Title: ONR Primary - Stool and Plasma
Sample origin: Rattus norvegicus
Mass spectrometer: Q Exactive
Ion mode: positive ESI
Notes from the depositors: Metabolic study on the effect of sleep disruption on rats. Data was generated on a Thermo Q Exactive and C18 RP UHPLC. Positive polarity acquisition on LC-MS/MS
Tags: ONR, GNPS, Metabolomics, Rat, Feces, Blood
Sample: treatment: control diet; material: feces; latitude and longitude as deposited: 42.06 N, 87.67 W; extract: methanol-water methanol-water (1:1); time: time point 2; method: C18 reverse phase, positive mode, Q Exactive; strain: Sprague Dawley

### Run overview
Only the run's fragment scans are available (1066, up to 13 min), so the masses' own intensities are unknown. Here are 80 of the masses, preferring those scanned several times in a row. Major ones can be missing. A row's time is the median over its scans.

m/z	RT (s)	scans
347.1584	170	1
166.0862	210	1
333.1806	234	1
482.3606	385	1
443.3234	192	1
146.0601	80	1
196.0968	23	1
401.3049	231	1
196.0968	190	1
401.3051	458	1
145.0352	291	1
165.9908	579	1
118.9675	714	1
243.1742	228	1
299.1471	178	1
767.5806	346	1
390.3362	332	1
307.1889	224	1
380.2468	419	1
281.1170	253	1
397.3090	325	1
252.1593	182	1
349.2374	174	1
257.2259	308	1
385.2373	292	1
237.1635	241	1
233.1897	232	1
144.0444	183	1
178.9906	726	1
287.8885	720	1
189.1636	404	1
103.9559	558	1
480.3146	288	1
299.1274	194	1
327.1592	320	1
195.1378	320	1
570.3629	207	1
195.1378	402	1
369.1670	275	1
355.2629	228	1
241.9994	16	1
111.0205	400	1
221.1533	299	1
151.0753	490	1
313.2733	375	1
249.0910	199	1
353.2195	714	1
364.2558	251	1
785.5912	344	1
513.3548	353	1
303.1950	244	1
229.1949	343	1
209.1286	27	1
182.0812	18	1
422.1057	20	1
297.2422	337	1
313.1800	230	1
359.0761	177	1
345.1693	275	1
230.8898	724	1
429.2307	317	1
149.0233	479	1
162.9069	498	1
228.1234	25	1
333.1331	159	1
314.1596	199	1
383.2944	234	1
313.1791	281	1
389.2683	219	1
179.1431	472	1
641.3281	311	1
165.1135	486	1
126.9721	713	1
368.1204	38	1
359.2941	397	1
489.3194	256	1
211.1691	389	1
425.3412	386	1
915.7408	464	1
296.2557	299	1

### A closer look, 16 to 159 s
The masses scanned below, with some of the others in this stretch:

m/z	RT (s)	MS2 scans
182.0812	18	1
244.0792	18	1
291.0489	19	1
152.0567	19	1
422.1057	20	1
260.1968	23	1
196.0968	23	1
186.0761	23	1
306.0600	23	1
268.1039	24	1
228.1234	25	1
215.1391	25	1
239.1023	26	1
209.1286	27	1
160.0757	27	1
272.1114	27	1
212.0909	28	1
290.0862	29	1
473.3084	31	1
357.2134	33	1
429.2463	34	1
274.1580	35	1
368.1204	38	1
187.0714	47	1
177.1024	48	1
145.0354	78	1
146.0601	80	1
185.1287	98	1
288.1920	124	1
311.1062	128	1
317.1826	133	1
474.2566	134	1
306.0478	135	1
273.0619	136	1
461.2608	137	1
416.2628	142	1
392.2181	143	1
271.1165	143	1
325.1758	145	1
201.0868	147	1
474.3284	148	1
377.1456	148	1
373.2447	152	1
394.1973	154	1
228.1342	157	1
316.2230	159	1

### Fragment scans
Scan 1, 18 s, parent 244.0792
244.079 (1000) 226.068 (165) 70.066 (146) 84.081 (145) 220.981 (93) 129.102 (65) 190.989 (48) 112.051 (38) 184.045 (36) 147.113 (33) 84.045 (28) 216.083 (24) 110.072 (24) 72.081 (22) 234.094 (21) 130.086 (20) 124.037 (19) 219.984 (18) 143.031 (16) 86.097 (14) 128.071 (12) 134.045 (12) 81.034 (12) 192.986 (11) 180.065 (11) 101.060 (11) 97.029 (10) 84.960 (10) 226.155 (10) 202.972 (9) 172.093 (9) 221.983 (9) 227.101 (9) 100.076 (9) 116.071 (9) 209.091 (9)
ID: Likely formula C8H15NO6 ([M+Na]+, ion C8H15NNaO6+). Likely class: Organooxygen compounds.
Structure candidates for C8H15NO6 [M+Na]+, most likely first: CN(C=O)C1C(O)OC(CO)C(O)C1O 23%; N-acetylglucosamine, CC(=O)NC1C(O)OC(CO)C(O)C1O 8%; N-Acetyl-D-Mannosamine, CC(=O)NC(C=O)C(O)C(O)C(O)CO 4%; not listed 65%
Assigned peaks: 70.066 C4H8N+; 72.081 C4H10N+; 81.034 C5H5O+; 84.045 C4H6NO+; 84.081 C5H10N+; 86.097 C5H12N+; 97.029 C5H5O2+; 100.076 C5H10NO+; 101.060 C5H9O2+; 116.071 C5H10NO2+; 124.037 C4H7NNaO2+; 128.071 C6H10NO2+; 130.086 C6H12NO2+; 134.045 C4H8NO4+; 143.031 C4H8NaO4+; 226.068 C8H13NNaO5+; 244.079 precursor

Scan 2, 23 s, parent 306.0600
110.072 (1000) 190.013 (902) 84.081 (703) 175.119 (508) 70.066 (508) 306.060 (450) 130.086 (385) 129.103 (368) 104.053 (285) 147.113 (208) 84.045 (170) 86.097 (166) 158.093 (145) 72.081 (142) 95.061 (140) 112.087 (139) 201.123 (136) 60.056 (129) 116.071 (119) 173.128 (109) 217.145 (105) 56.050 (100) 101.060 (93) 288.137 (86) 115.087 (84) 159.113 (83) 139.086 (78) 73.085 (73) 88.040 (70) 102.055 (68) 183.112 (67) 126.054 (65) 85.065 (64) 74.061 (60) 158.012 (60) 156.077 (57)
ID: Likely formula C10H13N5O4 ([M+K]+, ion C10H13KN5O4+). Another ion of the same compound would help confirm this.
Assigned peaks: 56.050 C3H6N+; 70.066 C4H8N+; 72.081 C4H10N+; 74.061 C3H8NO+; 84.045 C4H6NO+; 84.081 C5H10N+; 85.065 C5H9O+; 88.040 C3H6NO2+; 95.061 C5H7N2+; 101.060 C5H9O2+; 102.055 C4H8NO2+; 110.072 C5H8N3+; 112.087 C5H10N3+; 115.087 C5H11N2O+; 116.071 C5H10NO2+; 126.054 C6H8NO2+; 130.086 C6H12NO2+; 139.086 C7H11N2O+; 156.077 C6H10N3O2+; 158.012 C6H5KN3+; 158.093 C6H12N3O2+; 190.013 C5H5KN5O+; 306.060 precursor

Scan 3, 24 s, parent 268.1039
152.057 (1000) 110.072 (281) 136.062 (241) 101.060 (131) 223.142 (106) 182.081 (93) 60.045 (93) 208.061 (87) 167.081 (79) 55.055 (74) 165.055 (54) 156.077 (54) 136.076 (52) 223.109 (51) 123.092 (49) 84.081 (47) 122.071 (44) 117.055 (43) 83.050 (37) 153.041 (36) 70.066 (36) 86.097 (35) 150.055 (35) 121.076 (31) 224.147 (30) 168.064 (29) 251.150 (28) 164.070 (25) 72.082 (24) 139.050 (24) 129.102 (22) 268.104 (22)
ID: Appears at about the same time as scan 2, and the two masses fit one molecule, C10H13N5O4, as [M+K]+ there and [M+H]+ here. That would make the ion C10H14N5O4+.
Structure candidates for C10H13N5O4 [M+H]+, most likely first: 2'-Deoxyguanosine, N=c1nc(O)c2ncn(C3CC(O)C(CO)O3)c2[nH]1 48%; Nc1nc(=O)c2ncn(C3OC(CO)CC3O)c2[nH]1 4%; O=c1[nH]c(NC2CC(O)C(CO)O2)nc2nc[nH]c12 3%; not listed 45%
Assigned peaks: 55.055 C4H7+; 60.045 C2H6NO+; 84.081 C5H10N+; 101.060 C5H9O2+; 110.072 C5H8N3+; 117.055 C5H9O3+; 122.071 C6H8N3+; 123.092 C7H11N2+; 136.062 C5H6N5+; 136.076 C8H10NO+; 152.057 C5H6N5O+; 156.077 C6H10N3O2+; 167.081 C8H11N2O2+; 268.104 precursor

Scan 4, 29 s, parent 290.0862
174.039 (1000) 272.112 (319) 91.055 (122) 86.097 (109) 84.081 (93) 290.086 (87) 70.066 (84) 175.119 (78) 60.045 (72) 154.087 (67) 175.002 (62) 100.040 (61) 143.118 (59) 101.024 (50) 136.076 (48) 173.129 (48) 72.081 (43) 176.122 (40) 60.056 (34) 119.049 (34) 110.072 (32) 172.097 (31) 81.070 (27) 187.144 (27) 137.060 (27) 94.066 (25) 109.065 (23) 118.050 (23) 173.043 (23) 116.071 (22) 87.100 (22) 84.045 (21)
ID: Likely formula C10H13N5O4 ([M+Na]+, ion C10H13N5NaO4+).
Structure candidates for C10H13N5O4 [M+Na]+, most likely first: 2'-Deoxyguanosine, N=c1nc(O)c2ncn(C3CC(O)C(CO)O3)c2[nH]1 15%; Nc1nc(=O)c2ncn(C3OC(CO)CC3O)c2[nH]1 4%; not listed 81%
Assigned peaks: 60.045 C2H6NO+; 70.066 C4H8N+; 72.081 C4H10N+; 84.081 C5H10N+; 91.055 C7H7+; 100.040 C4H6NO2+; 101.024 C4H5O3+; 136.076 C8H10NO+; 154.087 C8H12NO2+; 174.039 C5H5N5NaO+; 290.086 precursor

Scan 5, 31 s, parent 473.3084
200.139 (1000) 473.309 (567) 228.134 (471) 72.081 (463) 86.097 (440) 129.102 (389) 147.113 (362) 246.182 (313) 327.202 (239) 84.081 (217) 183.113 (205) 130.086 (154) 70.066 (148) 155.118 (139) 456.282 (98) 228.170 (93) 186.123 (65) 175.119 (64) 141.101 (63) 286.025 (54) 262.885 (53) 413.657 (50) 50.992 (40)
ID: Likely formula C21H40N6O6 ([M+H]+, ion C21H41N6O6+). Likely class: Polypeptides.
Structure candidates for C21H40N6O6 [M+H]+, most likely first: CC(C)CC(NC(=O)C(N)CC(N)=O)C(=O)NC(C(=O)NC(CCCCN)C(=O)O)C(C)C (in silico) 17%; CCC(C)C(NC(=O)C(N)CC(N)=O)C(=O)NC(C(=O)NC(CCCCN)C(=O)O)C(C)C (in silico) 5%; not listed 78%
Assigned peaks: 70.066 C4H8N+; 72.081 C4H10N+; 84.081 C5H10N+; 86.097 C5H12N+; 129.102 C6H13N2O+; 130.086 C6H12NO2+; 147.113 C6H15N2O2+; 155.118 C8H15N2O+; 175.119 C6H15N4O2+; 183.113 C9H15N2O2+; 200.139 C9H18N3O2+; 228.134 C10H18N3O3+; 246.182 C11H24N3O3+; 327.202 C15H27N4O4+; 456.282 C21H38N5O6+; 473.309 precursor

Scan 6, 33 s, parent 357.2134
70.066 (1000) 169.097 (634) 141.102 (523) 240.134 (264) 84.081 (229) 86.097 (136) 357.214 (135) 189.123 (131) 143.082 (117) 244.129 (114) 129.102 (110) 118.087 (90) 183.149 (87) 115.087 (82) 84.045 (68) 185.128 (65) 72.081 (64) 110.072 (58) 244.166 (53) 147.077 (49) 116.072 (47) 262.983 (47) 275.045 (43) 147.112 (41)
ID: Likely formula C16H28N4O5 ([M+H]+, ion C16H29N4O5+). Likely class: Polypeptides.
Structure candidates for C16H28N4O5 [M+H]+, most likely first: CC(NC(=O)C(C)NC(=O)C1CCCN1)C(=O)NC(C(=O)O)C(C)C (in silico) 22%; not listed 78%
Assigned peaks: 70.066 C4H8N+; 72.081 C4H10N+; 84.045 C4H6NO+; 84.081 C5H10N+; 86.097 C5H12N+; 110.072 C5H8N3+; 115.087 C5H11N2O+; 118.087 C5H12NO2+; 129.102 C6H13N2O+; 141.102 C7H13N2O+; 143.082 C6H11N2O2+; 147.077 C5H11N2O3+; 169.097 C8H13N2O2+; 183.149 C10H19N2O+; 185.128 C9H17N2O2+; 189.123 C8H17N2O3+; 240.134 C11H18N3O3+; 244.129 C10H18N3O4+; 244.166 C11H22N3O3+; 357.214 precursor

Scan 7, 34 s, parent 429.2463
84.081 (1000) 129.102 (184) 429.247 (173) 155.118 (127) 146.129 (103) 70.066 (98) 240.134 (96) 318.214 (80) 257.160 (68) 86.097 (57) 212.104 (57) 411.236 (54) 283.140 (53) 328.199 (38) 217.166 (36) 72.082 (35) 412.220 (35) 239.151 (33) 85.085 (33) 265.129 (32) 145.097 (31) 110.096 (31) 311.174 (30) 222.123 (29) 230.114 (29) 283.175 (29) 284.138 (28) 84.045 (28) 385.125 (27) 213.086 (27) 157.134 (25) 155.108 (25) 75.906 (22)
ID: Low-mass fragments fit 155.118 C8H15N2O+, 146.129 C6H16N3O+, 129.102 C6H13N2O+, 86.097 C5H12N+, 84.081 C5H10N+. Possible markers: 84.081 (lysine or pipecolate immonium). Ranked ion formulas (unconfirmed): C18H33N6O6+, score 0.24. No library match.

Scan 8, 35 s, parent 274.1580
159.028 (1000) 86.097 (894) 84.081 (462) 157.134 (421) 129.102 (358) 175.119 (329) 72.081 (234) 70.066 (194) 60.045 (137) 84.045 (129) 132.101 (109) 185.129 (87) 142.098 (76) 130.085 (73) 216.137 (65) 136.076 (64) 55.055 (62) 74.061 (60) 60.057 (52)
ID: Low-mass fragments fit 157.134 C8H17N2O+, 142.098 C6H12N3O+, 129.102 C6H13N2O+, 86.097 C5H12N+, 84.081 C5H10N+, 84.045 C4H6NO+, 74.061 C3H8NO+, 72.081 C4H10N+. Possible markers: 86.097 (leucine or isoleucine immonium), 84.081 (lysine or pipecolate immonium). No confident formula. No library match.

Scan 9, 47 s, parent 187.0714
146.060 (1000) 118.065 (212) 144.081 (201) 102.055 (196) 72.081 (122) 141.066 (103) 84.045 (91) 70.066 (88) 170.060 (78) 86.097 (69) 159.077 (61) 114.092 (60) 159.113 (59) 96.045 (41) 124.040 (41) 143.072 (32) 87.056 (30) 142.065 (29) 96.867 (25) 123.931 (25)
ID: Precursor loses CH2O2 to 141.066. Low-mass fragments fit 159.077 C6H11N2O3+, 141.066 C6H9N2O2+, 118.065 C8H8N+, 102.055 C4H8NO2+, 84.045 C4H6NO+, 72.081 C4H10N+. No confident formula. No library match.

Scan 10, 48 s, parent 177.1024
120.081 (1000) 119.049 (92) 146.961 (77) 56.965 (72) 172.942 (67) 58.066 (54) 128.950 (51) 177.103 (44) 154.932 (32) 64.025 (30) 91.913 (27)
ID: Composition C10H13N2O+; not identified further. May be an in-source fragment.
Assigned peaks: 58.066 C3H8N+; 119.049 C8H7O+; 120.081 C8H10N+; 177.103 precursor

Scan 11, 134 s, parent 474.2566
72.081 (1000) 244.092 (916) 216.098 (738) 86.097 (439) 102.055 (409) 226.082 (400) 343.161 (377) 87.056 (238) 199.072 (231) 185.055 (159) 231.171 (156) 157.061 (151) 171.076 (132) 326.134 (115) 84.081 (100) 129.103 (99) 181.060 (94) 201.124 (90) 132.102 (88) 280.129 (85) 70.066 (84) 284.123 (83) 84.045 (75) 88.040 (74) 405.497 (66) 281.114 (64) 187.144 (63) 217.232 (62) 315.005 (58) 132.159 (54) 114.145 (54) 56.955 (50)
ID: Likely formula C20H35N5O8 ([M+H]+, ion C20H36N5O8+).
Assigned peaks: 70.066 C4H8N+; 72.081 C4H10N+; 84.045 C4H6NO+; 84.081 C5H10N+; 86.097 C5H12N+; 87.056 C3H7N2O+; 88.040 C3H6NO2+; 102.055 C4H8NO2+; 129.103 C6H13N2O+; 132.102 C6H14NO2+; 157.061 C6H9N2O3+; 171.076 C5H9N5O2+•; 181.060 C8H9N2O3+; 185.055 C7H9N2O4+; 187.144 C9H19N2O2+; 199.072 C8H11N2O4+; 201.124 C9H17N2O3+; 216.098 C8H14N3O4+; 226.082 C9H12N3O4+; 231.171 C11H23N2O3+; 244.092 C9H14N3O5+; 280.129 C13H18N3O4+; 281.114 C13H17N2O5+; 326.134 C14H20N3O6+; 343.161 C14H23N4O6+

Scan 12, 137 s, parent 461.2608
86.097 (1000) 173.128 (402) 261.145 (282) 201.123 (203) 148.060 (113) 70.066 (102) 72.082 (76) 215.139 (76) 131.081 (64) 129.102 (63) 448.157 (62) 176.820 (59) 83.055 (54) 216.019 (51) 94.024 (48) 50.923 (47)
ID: Likely formula C20H36N4O8 ([M+H]+, ion C20H37N4O8+). Likely class: Polypeptides.
Assigned peaks: 70.066 C4H8N+; 72.082 C4H10N+; 86.097 C5H12N+; 129.102 C6H13N2O+; 131.081 C5H11N2O2+; 148.060 C5H10NO4+; 173.128 C8H17N2O2+; 201.123 C9H17N2O3+; 215.139 C10H19N2O3+; 261.145 C11H21N2O5+

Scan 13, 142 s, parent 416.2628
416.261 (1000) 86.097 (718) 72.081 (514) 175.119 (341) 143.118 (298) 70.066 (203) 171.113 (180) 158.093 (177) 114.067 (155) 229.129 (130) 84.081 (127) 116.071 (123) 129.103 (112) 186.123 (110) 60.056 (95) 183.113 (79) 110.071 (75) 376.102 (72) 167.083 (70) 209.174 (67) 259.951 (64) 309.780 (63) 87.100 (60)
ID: Low-mass fragments fit 171.113 C8H15N2O2+, 158.093 C6H12N3O2+, 143.118 C7H15N2O+, 129.103 C6H13N2O+, 116.071 C5H10NO2+, 114.067 C4H8N3O+, 110.071 C5H8N3+, 86.097 C5H12N+, 84.081 C5H10N+, 72.081 C4H10N+, 70.066 C4H8N+. Possible markers: 86.097 (leucine or isoleucine immonium), 84.081 (lysine or pipecolate immonium), 70.066 (proline immonium). No confident formula. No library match.

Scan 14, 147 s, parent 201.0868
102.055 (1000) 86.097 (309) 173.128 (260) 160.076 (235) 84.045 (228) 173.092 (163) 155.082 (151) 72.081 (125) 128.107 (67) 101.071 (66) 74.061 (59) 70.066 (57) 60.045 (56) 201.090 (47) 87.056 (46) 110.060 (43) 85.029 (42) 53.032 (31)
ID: Composition C8H13N2O4+; not identified further. Likely class: Carboxylic acids and derivatives.
Assigned peaks: 60.045 C2H6NO+; 70.066 C4H8N+; 72.081 C4H10N+; 74.061 C3H8NO+; 84.045 C4H6NO+; 85.029 C4H5O2+; 86.097 C5H12N+; 87.056 C3H7N2O+; 101.071 C4H9N2O+; 102.055 C4H8NO2+; 110.060 C6H8NO+; 155.082 C7H11N2O2+; 173.092 C7H13N2O3+

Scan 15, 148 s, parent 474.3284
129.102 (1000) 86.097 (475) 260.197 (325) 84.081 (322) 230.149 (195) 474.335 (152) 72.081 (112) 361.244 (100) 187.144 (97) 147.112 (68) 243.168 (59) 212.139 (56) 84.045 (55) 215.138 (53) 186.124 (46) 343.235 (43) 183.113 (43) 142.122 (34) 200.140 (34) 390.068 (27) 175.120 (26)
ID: Likely formula C22H43N5O6 ([M+H]+, ion C22H44N5O6+). Likely class: Polypeptides.
Assigned peaks: 72.081 C4H10N+; 84.045 C4H6NO+; 84.081 C5H10N+; 86.097 C5H12N+; 129.102 C6H13N2O+; 147.112 C6H15N2O2+; 183.113 C9H15N2O2+; 186.124 C8H16N3O2+; 187.144 C9H19N2O2+; 260.197 C12H26N3O3+; 343.235 C16H31N4O4+; 361.244 C16H33N4O5+; 474.335 precursor

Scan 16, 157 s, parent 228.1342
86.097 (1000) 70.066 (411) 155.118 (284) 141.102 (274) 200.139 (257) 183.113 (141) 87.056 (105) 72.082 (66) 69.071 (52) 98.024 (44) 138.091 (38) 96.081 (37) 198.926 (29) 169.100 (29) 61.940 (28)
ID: Ion formula probably C10H18N3O3+. Another ion of the same compound would help confirm this.
Assigned peaks: 69.071 C5H9+; 70.066 C4H8N+; 72.082 C4H10N+; 86.097 C5H12N+; 87.056 C3H7N2O+; 98.024 C4H4NO2+; 141.102 C7H13N2O+; 155.118 C8H15N2O+; 183.113 C9H15N2O2+; 200.139 C9H18N3O2+

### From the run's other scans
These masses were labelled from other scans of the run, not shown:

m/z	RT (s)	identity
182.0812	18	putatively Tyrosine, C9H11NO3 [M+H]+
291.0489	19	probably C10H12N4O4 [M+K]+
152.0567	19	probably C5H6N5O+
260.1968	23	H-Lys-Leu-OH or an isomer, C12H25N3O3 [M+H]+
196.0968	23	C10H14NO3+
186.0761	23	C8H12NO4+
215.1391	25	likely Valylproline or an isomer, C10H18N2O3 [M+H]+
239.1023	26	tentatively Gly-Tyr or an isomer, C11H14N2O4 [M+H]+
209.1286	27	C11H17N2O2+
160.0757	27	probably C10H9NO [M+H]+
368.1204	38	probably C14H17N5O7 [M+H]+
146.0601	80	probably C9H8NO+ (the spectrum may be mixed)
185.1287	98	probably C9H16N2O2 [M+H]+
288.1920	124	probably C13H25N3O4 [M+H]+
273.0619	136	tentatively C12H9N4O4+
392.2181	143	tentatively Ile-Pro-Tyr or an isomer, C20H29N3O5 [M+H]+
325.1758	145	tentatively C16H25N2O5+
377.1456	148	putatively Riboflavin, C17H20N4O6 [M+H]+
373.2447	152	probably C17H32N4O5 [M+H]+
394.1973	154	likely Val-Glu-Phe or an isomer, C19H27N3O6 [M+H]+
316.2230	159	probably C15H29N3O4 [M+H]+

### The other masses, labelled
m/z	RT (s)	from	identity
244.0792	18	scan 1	probably C8H15NO6 [M+Na]+
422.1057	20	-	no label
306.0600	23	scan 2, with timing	probably [M+K]+ of the molecule that gives 268.1039 (C10H13N5O4)
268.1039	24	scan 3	probably C10H13N5O4 [M+H]+
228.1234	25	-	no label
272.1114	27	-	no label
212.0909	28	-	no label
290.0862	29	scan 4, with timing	probably [M+Na]+ of the molecule that gives 268.1039 (C10H13N5O4)
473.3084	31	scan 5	probably C21H40N6O6 [M+H]+
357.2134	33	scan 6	probably C16H28N4O5 [M+H]+
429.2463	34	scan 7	no label
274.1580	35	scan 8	no label
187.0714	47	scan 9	no label
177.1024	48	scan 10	C10H13N2O+
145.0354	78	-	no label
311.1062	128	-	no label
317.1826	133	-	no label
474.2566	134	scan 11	probably C20H35N5O8 [M+H]+
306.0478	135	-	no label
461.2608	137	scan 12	probably C20H36N4O8 [M+H]+
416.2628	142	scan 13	no label
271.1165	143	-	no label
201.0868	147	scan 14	C8H13N2O4+
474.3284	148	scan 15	probably C22H43N5O6 [M+H]+
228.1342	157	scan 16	tentatively C10H18N3O3+

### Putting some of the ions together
- At 24 s, 3 masses probably come from one molecule, C10H13N5O4: 268.1039 [M+H]+, 290.0862 [M+Na]+ and 306.0600 [M+K]+.